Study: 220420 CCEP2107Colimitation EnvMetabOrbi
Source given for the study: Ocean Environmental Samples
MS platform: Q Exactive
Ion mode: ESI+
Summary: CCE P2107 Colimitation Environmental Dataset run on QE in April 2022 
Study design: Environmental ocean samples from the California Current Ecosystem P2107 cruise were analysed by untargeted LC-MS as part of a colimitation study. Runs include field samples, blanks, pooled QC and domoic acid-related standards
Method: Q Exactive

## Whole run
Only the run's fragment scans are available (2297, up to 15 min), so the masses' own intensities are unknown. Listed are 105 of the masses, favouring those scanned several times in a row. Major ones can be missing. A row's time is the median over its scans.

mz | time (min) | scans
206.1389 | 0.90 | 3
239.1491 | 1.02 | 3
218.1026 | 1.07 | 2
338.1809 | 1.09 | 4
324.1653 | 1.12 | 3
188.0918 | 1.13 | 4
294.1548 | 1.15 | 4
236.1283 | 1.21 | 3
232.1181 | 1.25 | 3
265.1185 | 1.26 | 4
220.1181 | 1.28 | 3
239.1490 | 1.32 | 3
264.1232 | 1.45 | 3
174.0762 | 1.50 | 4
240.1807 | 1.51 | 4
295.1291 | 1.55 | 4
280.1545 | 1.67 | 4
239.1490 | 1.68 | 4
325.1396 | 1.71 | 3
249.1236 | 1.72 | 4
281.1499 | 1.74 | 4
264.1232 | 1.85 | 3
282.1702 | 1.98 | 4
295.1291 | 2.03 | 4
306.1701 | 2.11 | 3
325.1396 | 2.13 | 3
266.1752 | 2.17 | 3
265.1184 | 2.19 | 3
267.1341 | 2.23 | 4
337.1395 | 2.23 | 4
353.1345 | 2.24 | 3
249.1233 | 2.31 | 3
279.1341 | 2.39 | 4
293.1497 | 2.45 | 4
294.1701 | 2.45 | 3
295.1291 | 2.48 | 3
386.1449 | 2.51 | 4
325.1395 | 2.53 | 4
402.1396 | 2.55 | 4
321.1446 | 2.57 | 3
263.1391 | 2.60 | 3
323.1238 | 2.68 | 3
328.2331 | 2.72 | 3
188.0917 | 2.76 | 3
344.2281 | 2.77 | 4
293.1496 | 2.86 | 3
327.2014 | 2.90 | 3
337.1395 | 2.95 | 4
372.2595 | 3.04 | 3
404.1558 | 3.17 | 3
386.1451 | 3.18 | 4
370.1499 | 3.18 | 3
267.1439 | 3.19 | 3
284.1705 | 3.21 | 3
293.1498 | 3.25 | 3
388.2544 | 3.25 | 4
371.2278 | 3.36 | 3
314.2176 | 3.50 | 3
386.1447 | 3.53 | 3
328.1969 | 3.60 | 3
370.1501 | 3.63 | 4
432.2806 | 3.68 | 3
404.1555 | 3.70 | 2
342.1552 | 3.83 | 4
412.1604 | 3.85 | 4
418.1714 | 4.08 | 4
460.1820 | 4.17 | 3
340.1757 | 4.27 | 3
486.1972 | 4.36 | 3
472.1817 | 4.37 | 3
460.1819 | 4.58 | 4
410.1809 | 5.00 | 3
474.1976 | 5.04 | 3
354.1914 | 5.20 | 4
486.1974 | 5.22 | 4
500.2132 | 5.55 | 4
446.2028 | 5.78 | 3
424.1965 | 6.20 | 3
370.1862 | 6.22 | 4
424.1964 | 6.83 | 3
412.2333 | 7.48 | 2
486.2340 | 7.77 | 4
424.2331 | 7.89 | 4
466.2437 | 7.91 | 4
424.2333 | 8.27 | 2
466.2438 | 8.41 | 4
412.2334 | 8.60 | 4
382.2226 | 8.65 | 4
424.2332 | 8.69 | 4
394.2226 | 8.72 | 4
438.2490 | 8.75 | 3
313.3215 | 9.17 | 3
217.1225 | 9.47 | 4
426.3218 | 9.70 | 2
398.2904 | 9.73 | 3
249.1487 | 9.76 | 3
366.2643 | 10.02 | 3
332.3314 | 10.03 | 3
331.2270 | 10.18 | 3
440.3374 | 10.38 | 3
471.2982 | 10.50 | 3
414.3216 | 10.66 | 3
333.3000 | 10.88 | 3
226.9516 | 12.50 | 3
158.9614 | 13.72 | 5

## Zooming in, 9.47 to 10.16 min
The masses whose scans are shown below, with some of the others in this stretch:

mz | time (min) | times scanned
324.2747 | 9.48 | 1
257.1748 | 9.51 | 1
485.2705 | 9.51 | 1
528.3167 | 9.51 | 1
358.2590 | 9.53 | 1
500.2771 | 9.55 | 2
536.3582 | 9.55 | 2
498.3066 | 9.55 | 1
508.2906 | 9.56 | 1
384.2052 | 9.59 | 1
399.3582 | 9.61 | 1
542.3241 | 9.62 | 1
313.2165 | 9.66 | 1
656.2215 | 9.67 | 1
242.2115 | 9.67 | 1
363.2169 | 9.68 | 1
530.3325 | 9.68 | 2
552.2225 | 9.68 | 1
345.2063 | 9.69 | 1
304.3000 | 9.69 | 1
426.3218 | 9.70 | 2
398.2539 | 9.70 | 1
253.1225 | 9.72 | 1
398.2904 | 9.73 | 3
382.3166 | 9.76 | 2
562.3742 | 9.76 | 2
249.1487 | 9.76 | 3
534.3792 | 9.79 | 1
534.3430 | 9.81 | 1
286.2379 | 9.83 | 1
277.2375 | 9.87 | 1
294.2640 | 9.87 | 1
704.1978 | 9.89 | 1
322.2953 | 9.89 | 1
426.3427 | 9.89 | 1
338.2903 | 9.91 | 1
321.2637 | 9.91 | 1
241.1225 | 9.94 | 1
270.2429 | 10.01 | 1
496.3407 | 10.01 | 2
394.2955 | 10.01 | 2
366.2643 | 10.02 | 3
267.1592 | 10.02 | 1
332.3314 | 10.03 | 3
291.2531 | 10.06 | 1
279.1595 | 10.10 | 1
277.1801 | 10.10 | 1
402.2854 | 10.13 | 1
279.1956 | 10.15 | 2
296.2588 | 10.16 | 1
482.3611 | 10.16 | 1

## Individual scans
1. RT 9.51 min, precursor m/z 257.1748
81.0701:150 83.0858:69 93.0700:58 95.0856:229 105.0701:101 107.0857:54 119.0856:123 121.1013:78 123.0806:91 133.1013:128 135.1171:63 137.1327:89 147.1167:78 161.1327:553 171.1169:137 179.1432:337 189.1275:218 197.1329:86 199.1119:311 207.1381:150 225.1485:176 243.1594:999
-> A weak lead: FA 13:2;O2 methyl ester, C14H24O4, [M+H]+.
Assigned peaks:
  m/z 243.1594 C13H23O4+ loss of CH2
  m/z 225.1485 C13H21O3+ loss of CH4O
  m/z 207.1381 C13H19O2+
  m/z 189.1275 C13H17O+
  m/z 179.1432 C12H19O+ loss of C2H6O3
  m/z 171.1169 C13H15+
  m/z 161.1327 C12H17+
  m/z 147.1167 C11H15+
  m/z 137.1327 C10H17+ loss of C4H8O4
  m/z 135.1171 C10H15+ loss of C4H10O4
  m/z 133.1013 C10H13+
  m/z 123.0806 C8H11O+ loss of C6H14O3
  m/z 121.1013 C9H13+ loss of C5H12O4
  m/z 119.0856 C9H11+
  m/z 107.0857 C8H11+ loss of C6H14O4
  m/z 105.0701 C8H9+
  m/z 95.0856 C7H11+ loss of C7H14O4
  m/z 93.0700 C7H9+ loss of C7H16O4
  m/z 83.0858 C6H11+ loss of C8H14O4
  m/z 81.0701 C6H9+ loss of C8H16O4

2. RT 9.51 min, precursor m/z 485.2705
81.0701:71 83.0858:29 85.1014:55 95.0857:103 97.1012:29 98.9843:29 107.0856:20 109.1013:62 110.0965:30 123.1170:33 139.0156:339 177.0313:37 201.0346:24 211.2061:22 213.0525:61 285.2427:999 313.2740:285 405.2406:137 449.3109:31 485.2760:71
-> Low-mass fragments fit 109.1013 C8H13+, 95.0857 C7H11+, 85.1014 C6H13+, 81.0701 C6H9+. No confident formula. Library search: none.

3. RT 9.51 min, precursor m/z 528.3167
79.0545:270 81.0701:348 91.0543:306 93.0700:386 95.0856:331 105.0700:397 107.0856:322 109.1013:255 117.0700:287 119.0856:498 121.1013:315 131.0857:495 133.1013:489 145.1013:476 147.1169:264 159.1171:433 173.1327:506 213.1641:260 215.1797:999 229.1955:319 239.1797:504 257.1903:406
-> Tentative composition C27H46NO9+.
Assigned peaks:
  m/z 257.1903 C18H25O+
  m/z 239.1797 C18H23+
  m/z 229.1955 C17H25+
  m/z 215.1797 C16H23+
  m/z 213.1641 C16H21+
  m/z 173.1327 C13H17+
  m/z 159.1171 C12H15+
  m/z 147.1169 C11H15+
  m/z 145.1013 C11H13+
  m/z 133.1013 C10H13+
  m/z 131.0857 C10H11+
  m/z 121.1013 C9H13+
  m/z 119.0856 C9H11+
  m/z 117.0700 C9H9+
  m/z 109.1013 C8H13+
  m/z 107.0856 C8H11+
  m/z 105.0700 C8H9+
  m/z 95.0856 C7H11+
  m/z 93.0700 C7H9+
  m/z 91.0543 C7H7+
  m/z 81.0701 C6H9+
  m/z 79.0545 C6H7+

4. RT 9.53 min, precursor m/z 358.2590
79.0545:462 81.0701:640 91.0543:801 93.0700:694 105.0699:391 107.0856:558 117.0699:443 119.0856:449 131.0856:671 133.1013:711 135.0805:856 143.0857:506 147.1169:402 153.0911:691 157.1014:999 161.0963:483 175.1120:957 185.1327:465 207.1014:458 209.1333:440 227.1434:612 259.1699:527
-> Ion C19H36NO5+, likely [M+NH4]+ of C19H32O5; structure open.
Assigned peaks:
  m/z 259.1699 C17H23O2+
  m/z 227.1434 C16H19O+
  m/z 185.1327 C14H17+
  m/z 175.1120 C12H15O+
  m/z 161.0963 C11H13O+
  m/z 157.1014 C12H13+
  m/z 153.0911 C9H13O2+
  m/z 147.1169 C11H15+
  m/z 143.0857 C11H11+
  m/z 135.0805 C9H11O+
  m/z 133.1013 C10H13+
  m/z 131.0856 C10H11+
  m/z 119.0856 C9H11+
  m/z 117.0699 C9H9+
  m/z 107.0856 C8H11+
  m/z 105.0699 C8H9+
  m/z 93.0700 C7H9+
  m/z 91.0543 C7H7+
  m/z 81.0701 C6H9+
  m/z 79.0545 C6H7+

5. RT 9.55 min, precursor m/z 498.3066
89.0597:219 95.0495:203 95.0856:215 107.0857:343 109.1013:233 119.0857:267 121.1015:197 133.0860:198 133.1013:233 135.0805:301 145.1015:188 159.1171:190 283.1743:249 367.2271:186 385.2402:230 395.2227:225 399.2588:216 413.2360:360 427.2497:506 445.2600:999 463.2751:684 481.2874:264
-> Ion C26H44NO8+, likely [M+NH4]+ of C26H40O8; structure open.
Assigned peaks:
  m/z 445.2600 C26H37O6+ loss of 2 H2O + NH3
  m/z 427.2497 C26H35O5+
  m/z 395.2227 C25H31O4+
  m/z 367.2271 C24H31O3+
  m/z 159.1171 C12H15+
  m/z 145.1015 C11H13+
  m/z 135.0805 C9H11O+
  m/z 133.1013 C10H13+
  m/z 133.0860 C6H13O3+
  m/z 121.1015 C9H13+
  m/z 119.0857 C9H11+
  m/z 109.1013 C8H13+
  m/z 107.0857 C8H11+
  m/z 95.0856 C7H11+
  m/z 95.0495 C6H7O+
  m/z 89.0597 C4H9O2+

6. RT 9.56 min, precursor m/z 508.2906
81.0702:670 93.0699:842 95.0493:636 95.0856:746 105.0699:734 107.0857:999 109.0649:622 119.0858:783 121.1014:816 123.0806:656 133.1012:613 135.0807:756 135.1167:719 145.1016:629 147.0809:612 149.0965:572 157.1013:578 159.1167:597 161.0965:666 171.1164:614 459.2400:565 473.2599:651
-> Tentative composition C27H42NO8+.
Assigned peaks:
  m/z 171.1164 C13H15+
  m/z 161.0965 C11H13O+
  m/z 159.1167 C12H15+
  m/z 157.1013 C12H13+
  m/z 149.0965 C10H13O+
  m/z 147.0809 C10H11O+
  m/z 145.1016 C11H13+
  m/z 135.1167 C10H15+
  m/z 135.0807 C9H11O+
  m/z 133.1012 C10H13+
  m/z 123.0806 C8H11O+
  m/z 121.1014 C9H13+
  m/z 119.0858 C9H11+
  m/z 109.0649 C7H9O+
  m/z 107.0857 C8H11+
  m/z 105.0699 C8H9+
  m/z 95.0856 C7H11+
  m/z 95.0493 C6H7O+
  m/z 93.0699 C7H9+
  m/z 81.0702 C6H9+

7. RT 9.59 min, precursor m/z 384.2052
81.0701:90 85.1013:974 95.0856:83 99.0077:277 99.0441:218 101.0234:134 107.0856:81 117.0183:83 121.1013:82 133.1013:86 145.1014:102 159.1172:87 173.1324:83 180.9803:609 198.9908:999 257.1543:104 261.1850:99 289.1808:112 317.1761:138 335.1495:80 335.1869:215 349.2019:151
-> Ion C16H34NO7S+, likely [M+NH4]+ of C16H30O7S; structure open. Likely class: Fatty Acyls.
Assigned peaks:
  m/z 198.9908 C4H7O7S+ loss of C12H27N
  m/z 180.9803 C4H5O6S+
  m/z 173.1324 C13H17+
  m/z 159.1172 C12H15+
  m/z 145.1014 C11H13+
  m/z 133.1013 C10H13+
  m/z 121.1013 C9H13+
  m/z 117.0183 C4H5O4+
  m/z 107.0856 C8H11+
  m/z 101.0234 C4H5O3+
  m/z 99.0441 C5H7O2+
  m/z 99.0077 C4H3O3+
  m/z 95.0856 C7H11+
  m/z 85.1013 C6H13+
  m/z 81.0701 C6H9+
Chance of each structure for C16H30O7S [M+NH4]+:
  1,4-di(hexan-2-yloxy)-1,4-dioxobutane-2-sulfonic acid, CCCCC(C)OC(=O)CC(C(=O)OC(C)CCCC)S(=O)(=O)O, p=0.06
  CC(C)CC(C)OC(=O)CC(C(=O)OC(C)CC(C)C)S(=O)(=O)O, p=0.05
  1,4-bis(2-ethylbutoxy)-1,4-dioxobutane-2-sulfonic acid, CCC(CC)COC(=O)CC(C(=O)OCC(CC)CC)S(=O)(=O)O, p=0.04
  1,4-dihexoxy-1,4-dioxobutane-2-sulfonic acid, CCCCCCOC(=O)CC(C(=O)OCCCCCC)S(=O)(=O)O, p=0.03
  CC(OC(=O)CC(C(=O)OC(C)C(C)(C)C)S(=O)(=O)O)C(C)(C)C, p=0.03
  not listed, p=0.79

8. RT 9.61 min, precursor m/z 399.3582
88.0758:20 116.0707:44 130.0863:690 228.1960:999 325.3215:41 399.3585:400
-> Ion C23H47N2O3+, likely [M+H]+ of C23H46N2O3; structure open. Likely class: Carboxylic acids and derivatives.
Assigned peaks:
  m/z 399.3585 C23H47N2O3+ precursor
  m/z 325.3215 C20H41N2O+ loss of C3H6O2
  m/z 228.1960 C13H26NO2+ loss of C10H21NO
  m/z 130.0863 C6H12NO2+
  m/z 116.0707 C5H10NO2+

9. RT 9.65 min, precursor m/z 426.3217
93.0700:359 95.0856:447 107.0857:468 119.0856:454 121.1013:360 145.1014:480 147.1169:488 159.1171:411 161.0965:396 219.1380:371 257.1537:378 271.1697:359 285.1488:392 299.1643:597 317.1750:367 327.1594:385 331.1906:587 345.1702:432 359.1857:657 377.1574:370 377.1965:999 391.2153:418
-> Ion C24H44NO5+, likely [M+NH4]+ of C24H40O5; structure open.
Assigned peaks:
  m/z 219.1380 C14H19O2+
  m/z 161.0965 C11H13O+
  m/z 159.1171 C12H15+
  m/z 147.1169 C11H15+
  m/z 145.1014 C11H13+
  m/z 121.1013 C9H13+
  m/z 119.0856 C9H11+
  m/z 107.0857 C8H11+
  m/z 95.0856 C7H11+
  m/z 93.0700 C7H9+

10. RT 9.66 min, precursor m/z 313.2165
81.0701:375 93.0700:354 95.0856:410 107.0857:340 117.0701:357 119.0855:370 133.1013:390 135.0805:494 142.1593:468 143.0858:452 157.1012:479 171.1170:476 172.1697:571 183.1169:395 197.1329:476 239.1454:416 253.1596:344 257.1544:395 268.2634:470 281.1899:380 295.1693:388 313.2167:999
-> Ion formula C21H29O2+; adduct and structure open.
Assigned peaks:
  m/z 313.2167 C21H29O2+ precursor
  m/z 281.1899 C20H25O+ loss of CH4O
  m/z 257.1544 C17H21O2+ loss of C4H8
  m/z 253.1596 C18H21O+ loss of C3H8O
  m/z 197.1329 C15H17+ loss of C6H12O2
  m/z 183.1169 C14H15+ loss of C7H14O2
  m/z 171.1170 C13H15+ loss of C8H14O2
  m/z 157.1012 C12H13+ loss of C9H16O2
  m/z 143.0858 C11H11+ loss of C10H18O2
  m/z 135.0805 C9H11O+ loss of C12H18O
  m/z 133.1013 C10H13+ loss of C11H16O2
  m/z 119.0855 C9H11+ loss of C12H18O2
  m/z 117.0701 C9H9+ loss of C12H20O2
  m/z 107.0857 C8H11+
  m/z 95.0856 C7H11+
  m/z 93.0700 C7H9+
  m/z 81.0701 C6H9+

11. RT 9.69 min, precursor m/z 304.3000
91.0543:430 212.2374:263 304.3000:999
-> Ion formula C21H38N+; adduct and structure open. Likely class: Benzene and substituted derivatives.
Assigned peaks:
  m/z 304.3000 C21H38N+ precursor
  m/z 212.2374 C14H30N+ loss of C7H8
  m/z 91.0543 C7H7+

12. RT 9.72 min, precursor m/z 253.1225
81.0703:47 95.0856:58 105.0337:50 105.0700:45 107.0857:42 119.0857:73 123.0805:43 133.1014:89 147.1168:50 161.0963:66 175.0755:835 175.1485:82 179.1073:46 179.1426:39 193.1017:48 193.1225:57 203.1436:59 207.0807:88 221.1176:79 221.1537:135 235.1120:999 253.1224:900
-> Ion formula C17H17O2+; adduct and structure open.
Assigned peaks:
  m/z 253.1224 C17H17O2+ precursor
  m/z 235.1120 C17H15O+ loss of H2O
  m/z 207.0807 C15H11O+ loss of C2H6O
  m/z 193.1017 C15H13+ loss of C2H4O2
  m/z 175.0755 C11H11O2+ loss of C6H6
  m/z 161.0963 C11H13O+ loss of C6H4O
  m/z 133.1014 C10H13+ loss of C7H4O2
  m/z 123.0805 C8H11O+ loss of C9H6O
  m/z 119.0857 C9H11+ loss of C8H6O2
  m/z 107.0857 C8H11+ loss of C9H6O2
  m/z 105.0700 C8H9+ loss of C9H8O2
  m/z 105.0337 C7H5O+ loss of C10H12O
  m/z 95.0856 C7H11+ loss of C10H6O2
  m/z 81.0703 C6H9+ loss of C11H8O2

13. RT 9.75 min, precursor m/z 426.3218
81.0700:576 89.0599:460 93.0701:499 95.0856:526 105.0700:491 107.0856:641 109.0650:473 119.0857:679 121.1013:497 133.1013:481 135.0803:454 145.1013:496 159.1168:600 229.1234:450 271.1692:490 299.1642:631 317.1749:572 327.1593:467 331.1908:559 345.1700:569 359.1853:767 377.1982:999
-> Ion C24H44NO5+, likely [M+NH4]+ of C24H40O5; structure open.
Assigned peaks:
  m/z 229.1234 C15H17O2+
  m/z 159.1168 C12H15+
  m/z 145.1013 C11H13+
  m/z 135.0803 C9H11O+
  m/z 133.1013 C10H13+
  m/z 121.1013 C9H13+
  m/z 119.0857 C9H11+
  m/z 109.0650 C7H9O+
  m/z 107.0856 C8H11+
  m/z 105.0700 C8H9+
  m/z 95.0856 C7H11+
  m/z 93.0701 C7H9+
  m/z 81.0700 C6H9+

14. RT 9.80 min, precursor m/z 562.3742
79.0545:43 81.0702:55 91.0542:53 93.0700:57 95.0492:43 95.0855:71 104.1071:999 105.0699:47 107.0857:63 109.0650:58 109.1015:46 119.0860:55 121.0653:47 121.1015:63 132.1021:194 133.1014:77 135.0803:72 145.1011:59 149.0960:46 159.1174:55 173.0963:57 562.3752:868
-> Tentatively LDGCC 22:6, CCC=CCC=CCC=CCC=CCC=CCC=CCCC(=O)OCC(O)COC(OCC[N+](C)(C)C)C(=O)[O-] or a related isomer (C32H51NO7, [M+H]+).
Assigned peaks:
  m/z 562.3752 C32H52NO7+ precursor
  m/z 173.0963 C12H13O+
  m/z 159.1174 C12H15+
  m/z 149.0960 C10H13O+
  m/z 145.1011 C11H13+
  m/z 135.0803 C9H11O+
  m/z 133.1014 C10H13+
  m/z 132.1021 C6H14NO2+
  m/z 121.1015 C9H13+
  m/z 121.0653 C8H9O+
  m/z 119.0860 C9H11+
  m/z 109.1015 C8H13+
  m/z 109.0650 C7H9O+
  m/z 107.0857 C8H11+
  m/z 105.0699 C8H9+
  m/z 104.1071 C5H14NO+
  m/z 95.0855 C7H11+
  m/z 95.0492 C6H7O+
  m/z 93.0700 C7H9+
  m/z 91.0542 C7H7+
  m/z 81.0702 C6H9+
  m/z 79.0545 C6H7+

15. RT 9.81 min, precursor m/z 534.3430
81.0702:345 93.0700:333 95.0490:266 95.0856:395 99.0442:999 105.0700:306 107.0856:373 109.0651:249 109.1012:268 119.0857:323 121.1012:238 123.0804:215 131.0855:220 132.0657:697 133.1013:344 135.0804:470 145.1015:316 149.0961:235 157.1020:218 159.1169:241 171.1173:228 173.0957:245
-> Ion formula C30H48NO7+; adduct and structure open.
Assigned peaks:
  m/z 173.0957 C12H13O+
  m/z 171.1173 C13H15+
  m/z 159.1169 C12H15+
  m/z 157.1020 C12H13+
  m/z 149.0961 C10H13O+
  m/z 145.1015 C11H13+
  m/z 135.0804 C9H11O+
  m/z 133.1013 C10H13+
  m/z 132.0657 C5H10NO3+
  m/z 131.0855 C10H11+
  m/z 123.0804 C8H11O+
  m/z 121.1012 C9H13+
  m/z 119.0857 C9H11+
  m/z 109.1012 C8H13+
  m/z 109.0651 C7H9O+
  m/z 107.0856 C8H11+
  m/z 105.0700 C8H9+
  m/z 99.0442 C5H7O2+
  m/z 95.0856 C7H11+
  m/z 95.0490 C6H7O+
  m/z 93.0700 C7H9+
  m/z 81.0702 C6H9+

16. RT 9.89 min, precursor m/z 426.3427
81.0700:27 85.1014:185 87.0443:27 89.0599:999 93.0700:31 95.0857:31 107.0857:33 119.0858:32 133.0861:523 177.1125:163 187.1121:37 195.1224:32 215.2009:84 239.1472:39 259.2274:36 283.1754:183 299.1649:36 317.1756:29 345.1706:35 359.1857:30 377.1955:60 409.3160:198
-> Ion C21H48NO7+, likely [M+NH4]+ of C21H44O7; structure open. Likely class: Organooxygen compounds.
Assigned peaks:
  m/z 409.3160 C21H45O7+ loss of NH3
  m/z 283.1754 C12H27O7+ loss of C9H21N
  m/z 215.2009 C13H27O2+
  m/z 177.1125 C8H17O4+
  m/z 133.0861 C6H13O3+
  m/z 89.0599 C4H9O2+
  m/z 85.1014 C6H13+
Chance of each structure for C21H44O7 [M+NH4]+:
  CCCCCCCCCOCCOCCOCCOCCOCCOCCO, p=0.27
  not listed, p=0.73

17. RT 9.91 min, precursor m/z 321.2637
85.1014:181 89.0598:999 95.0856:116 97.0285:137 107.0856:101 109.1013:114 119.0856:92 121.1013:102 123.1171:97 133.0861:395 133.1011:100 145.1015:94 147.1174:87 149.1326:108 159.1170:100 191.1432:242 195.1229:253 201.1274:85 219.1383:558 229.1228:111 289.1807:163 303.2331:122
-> Ion C17H37O5+, likely [M+H]+ of C17H36O5; structure open. Likely class: Organooxygen compounds.
Assigned peaks:
  m/z 195.1229 C8H19O5+ loss of C9H18
  m/z 159.1170 C12H15+
  m/z 149.1326 C11H17+
  m/z 147.1174 C11H15+
  m/z 145.1015 C11H13+
  m/z 133.1011 C10H13+
  m/z 123.1171 C9H15+
  m/z 121.1013 C9H13+
  m/z 119.0856 C9H11+
  m/z 109.1013 C8H13+
  m/z 107.0856 C8H11+
  m/z 97.0285 C5H5O2+
  m/z 95.0856 C7H11+
  m/z 85.1014 C6H13+
Chance of each structure for C17H36O5 [M+H]+:
  2-[2-[2-(2-nonoxyethoxy)ethoxy]ethoxy]ethanol, CCCCCCCCCOCCOCCOCCOCCO, p=0.19
  not listed, p=0.81

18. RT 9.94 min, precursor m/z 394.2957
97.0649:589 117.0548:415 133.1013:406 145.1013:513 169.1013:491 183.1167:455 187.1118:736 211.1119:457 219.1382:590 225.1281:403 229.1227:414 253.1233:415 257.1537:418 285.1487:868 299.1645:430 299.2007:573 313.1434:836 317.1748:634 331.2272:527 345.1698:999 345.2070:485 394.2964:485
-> Tentative composition C23H40NO4+.
Assigned peaks:
  m/z 394.2964 C23H40NO4+ precursor
  m/z 331.2272 C21H31O3+
  m/z 299.2007 C20H27O2+
  m/z 219.1382 C14H19O2+ loss of C9H21NO2
  m/z 211.1119 C15H15O+
  m/z 187.1118 C13H15O+
  m/z 183.1167 C14H15+
  m/z 169.1013 C13H13+
  m/z 145.1013 C11H13+
  m/z 133.1013 C10H13+
  m/z 117.0548 C5H9O3+
  m/z 97.0649 C6H9O+

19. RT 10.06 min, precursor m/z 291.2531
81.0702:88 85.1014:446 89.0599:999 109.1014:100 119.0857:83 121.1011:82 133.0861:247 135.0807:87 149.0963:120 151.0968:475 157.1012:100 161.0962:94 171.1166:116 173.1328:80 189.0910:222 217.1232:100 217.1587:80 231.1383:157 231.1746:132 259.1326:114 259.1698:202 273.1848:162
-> Ion formula C16H35O4+; adduct and structure open.
Assigned peaks:
  m/z 151.0968 C6H15O4+ loss of C10H20
  m/z 121.1011 C9H13+
  m/z 119.0857 C9H11+
  m/z 109.1014 C8H13+
  m/z 85.1014 C6H13+
  m/z 81.0702 C6H9+

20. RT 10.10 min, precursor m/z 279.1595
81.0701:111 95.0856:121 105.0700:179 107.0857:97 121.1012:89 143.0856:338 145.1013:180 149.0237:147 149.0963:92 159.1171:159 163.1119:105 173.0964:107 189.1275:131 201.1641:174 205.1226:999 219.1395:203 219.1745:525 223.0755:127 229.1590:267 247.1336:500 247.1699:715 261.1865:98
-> Ion C16H23O4+, likely [M+H]+ of C16H22O4; structure open.
Assigned peaks:
  m/z 247.1336 C15H19O3+ loss of CH4O
  m/z 205.1226 C13H17O2+ loss of C3H6O2
  m/z 201.1641 C15H21+ loss of CH2O4
  m/z 189.1275 C13H17O+ loss of C3H6O3
  m/z 173.0964 C12H13O+ loss of C4H10O3
  m/z 163.1119 C11H15O+ loss of C5H8O3
  m/z 159.1171 C12H15+ loss of C4H8O4
  m/z 149.0963 C10H13O+ loss of C6H10O3
  m/z 149.0237 C8H5O3+ loss of C8H18O
  m/z 145.1013 C11H13+ loss of C5H10O4
  m/z 143.0856 C11H11+ loss of C5H12O4
  m/z 121.1012 C9H13+ loss of C7H10O4
  m/z 107.0857 C8H11+ loss of C8H12O4
  m/z 105.0700 C8H9+ loss of C8H14O4
  m/z 95.0856 C7H11+ loss of C9H12O4
  m/z 81.0701 C6H9+ loss of C10H14O4

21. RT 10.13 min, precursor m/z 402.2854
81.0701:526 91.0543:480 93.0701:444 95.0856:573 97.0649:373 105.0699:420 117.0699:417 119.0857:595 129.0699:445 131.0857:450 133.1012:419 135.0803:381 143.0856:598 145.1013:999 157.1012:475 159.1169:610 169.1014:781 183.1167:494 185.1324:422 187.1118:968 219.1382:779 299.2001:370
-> Tentative composition C21H40NO6+.
Assigned peaks:
  m/z 299.2001 C20H27O2+
  m/z 219.1382 C14H19O2+
  m/z 187.1118 C13H15O+
  m/z 185.1324 C14H17+
  m/z 183.1167 C14H15+
  m/z 169.1014 C13H13+
  m/z 159.1169 C12H15+
  m/z 157.1012 C12H13+
  m/z 145.1013 C11H13+
  m/z 143.0856 C11H11+
  m/z 135.0803 C9H11O+
  m/z 133.1012 C10H13+
  m/z 131.0857 C10H11+
  m/z 129.0699 C10H9+
  m/z 119.0857 C9H11+
  m/z 117.0699 C9H9+
  m/z 105.0699 C8H9+
  m/z 97.0649 C6H9O+
  m/z 95.0856 C7H11+
  m/z 93.0701 C7H9+
  m/z 91.0543 C7H7+
  m/z 81.0701 C6H9+

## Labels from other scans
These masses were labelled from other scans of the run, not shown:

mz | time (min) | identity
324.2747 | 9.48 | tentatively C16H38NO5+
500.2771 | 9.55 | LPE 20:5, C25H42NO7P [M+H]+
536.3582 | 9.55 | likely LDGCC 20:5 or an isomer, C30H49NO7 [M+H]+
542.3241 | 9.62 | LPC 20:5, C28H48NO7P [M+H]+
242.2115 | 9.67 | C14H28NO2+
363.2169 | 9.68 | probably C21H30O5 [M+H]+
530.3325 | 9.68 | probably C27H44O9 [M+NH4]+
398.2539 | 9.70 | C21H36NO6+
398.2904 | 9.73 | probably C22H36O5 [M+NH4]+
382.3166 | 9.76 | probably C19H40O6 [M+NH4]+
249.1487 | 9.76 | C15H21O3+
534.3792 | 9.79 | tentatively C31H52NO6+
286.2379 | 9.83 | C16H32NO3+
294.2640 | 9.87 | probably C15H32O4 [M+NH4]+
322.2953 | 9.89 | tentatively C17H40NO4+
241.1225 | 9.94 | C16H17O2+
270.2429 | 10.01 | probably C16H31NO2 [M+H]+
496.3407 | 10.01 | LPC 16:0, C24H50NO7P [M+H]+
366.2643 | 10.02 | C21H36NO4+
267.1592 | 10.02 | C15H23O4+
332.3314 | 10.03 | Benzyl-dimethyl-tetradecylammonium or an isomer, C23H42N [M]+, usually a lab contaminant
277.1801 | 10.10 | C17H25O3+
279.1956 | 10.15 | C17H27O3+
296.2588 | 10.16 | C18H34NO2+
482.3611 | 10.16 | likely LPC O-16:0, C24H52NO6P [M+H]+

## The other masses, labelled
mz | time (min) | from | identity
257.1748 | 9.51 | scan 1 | tentatively FA 13:2;O2 methyl ester, C14H24O4 [M+H]+
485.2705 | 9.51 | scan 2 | unlabelled
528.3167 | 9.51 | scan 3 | tentatively C27H46NO9+
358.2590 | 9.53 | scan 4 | probably C19H32O5 [M+NH4]+
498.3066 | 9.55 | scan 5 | probably C26H40O8 [M+NH4]+
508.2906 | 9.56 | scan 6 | tentatively C27H42NO8+
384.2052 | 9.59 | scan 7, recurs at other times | probably C16H30O7S [M+NH4]+ (perhaps background, or a peak's tail)
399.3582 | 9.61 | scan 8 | probably C23H46N2O3 [M+H]+
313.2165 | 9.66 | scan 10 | C21H29O2+
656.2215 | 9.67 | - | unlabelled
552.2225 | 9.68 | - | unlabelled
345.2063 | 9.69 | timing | probably [M+H-H2O]+ of the molecule that gives 363.2169 (C21H30O5)
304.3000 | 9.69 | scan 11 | C21H38N+
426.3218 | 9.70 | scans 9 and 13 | probably C24H40O5 [M+NH4]+
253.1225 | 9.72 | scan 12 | C17H17O2+
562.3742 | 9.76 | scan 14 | tentatively LDGCC 22:6 or an isomer, C32H51NO7 [M+H]+
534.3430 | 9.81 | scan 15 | C30H48NO7+
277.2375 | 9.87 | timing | probably [M+H]+ of the molecule that gives 294.2640 (C15H32O4)
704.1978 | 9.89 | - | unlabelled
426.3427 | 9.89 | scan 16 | probably C21H44O7 [M+NH4]+
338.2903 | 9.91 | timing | probably [M+NH4]+ of the molecule that gives 321.2637 (C17H36O5)
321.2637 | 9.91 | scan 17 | probably C17H36O5 [M+H]+
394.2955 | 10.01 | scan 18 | tentatively C23H40NO4+
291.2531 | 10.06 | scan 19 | C16H35O4+
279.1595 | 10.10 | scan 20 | probably C16H22O4 [M+H]+
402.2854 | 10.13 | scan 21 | tentatively C21H40NO6+

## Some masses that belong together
- At 9.68 min, 2 masses probably come from one molecule, C21H30O5: 363.2169 [M+H]+ and 345.2063 [M+H-H2O]+.
- At 9.87 min, 2 masses probably come from one molecule, C15H32O4: 294.2640 [M+NH4]+ and 277.2375 [M+H]+.
- At 9.91 min, 2 masses probably come from one molecule, C17H36O5: 321.2637 [M+H]+ and 338.2903 [M+NH4]+.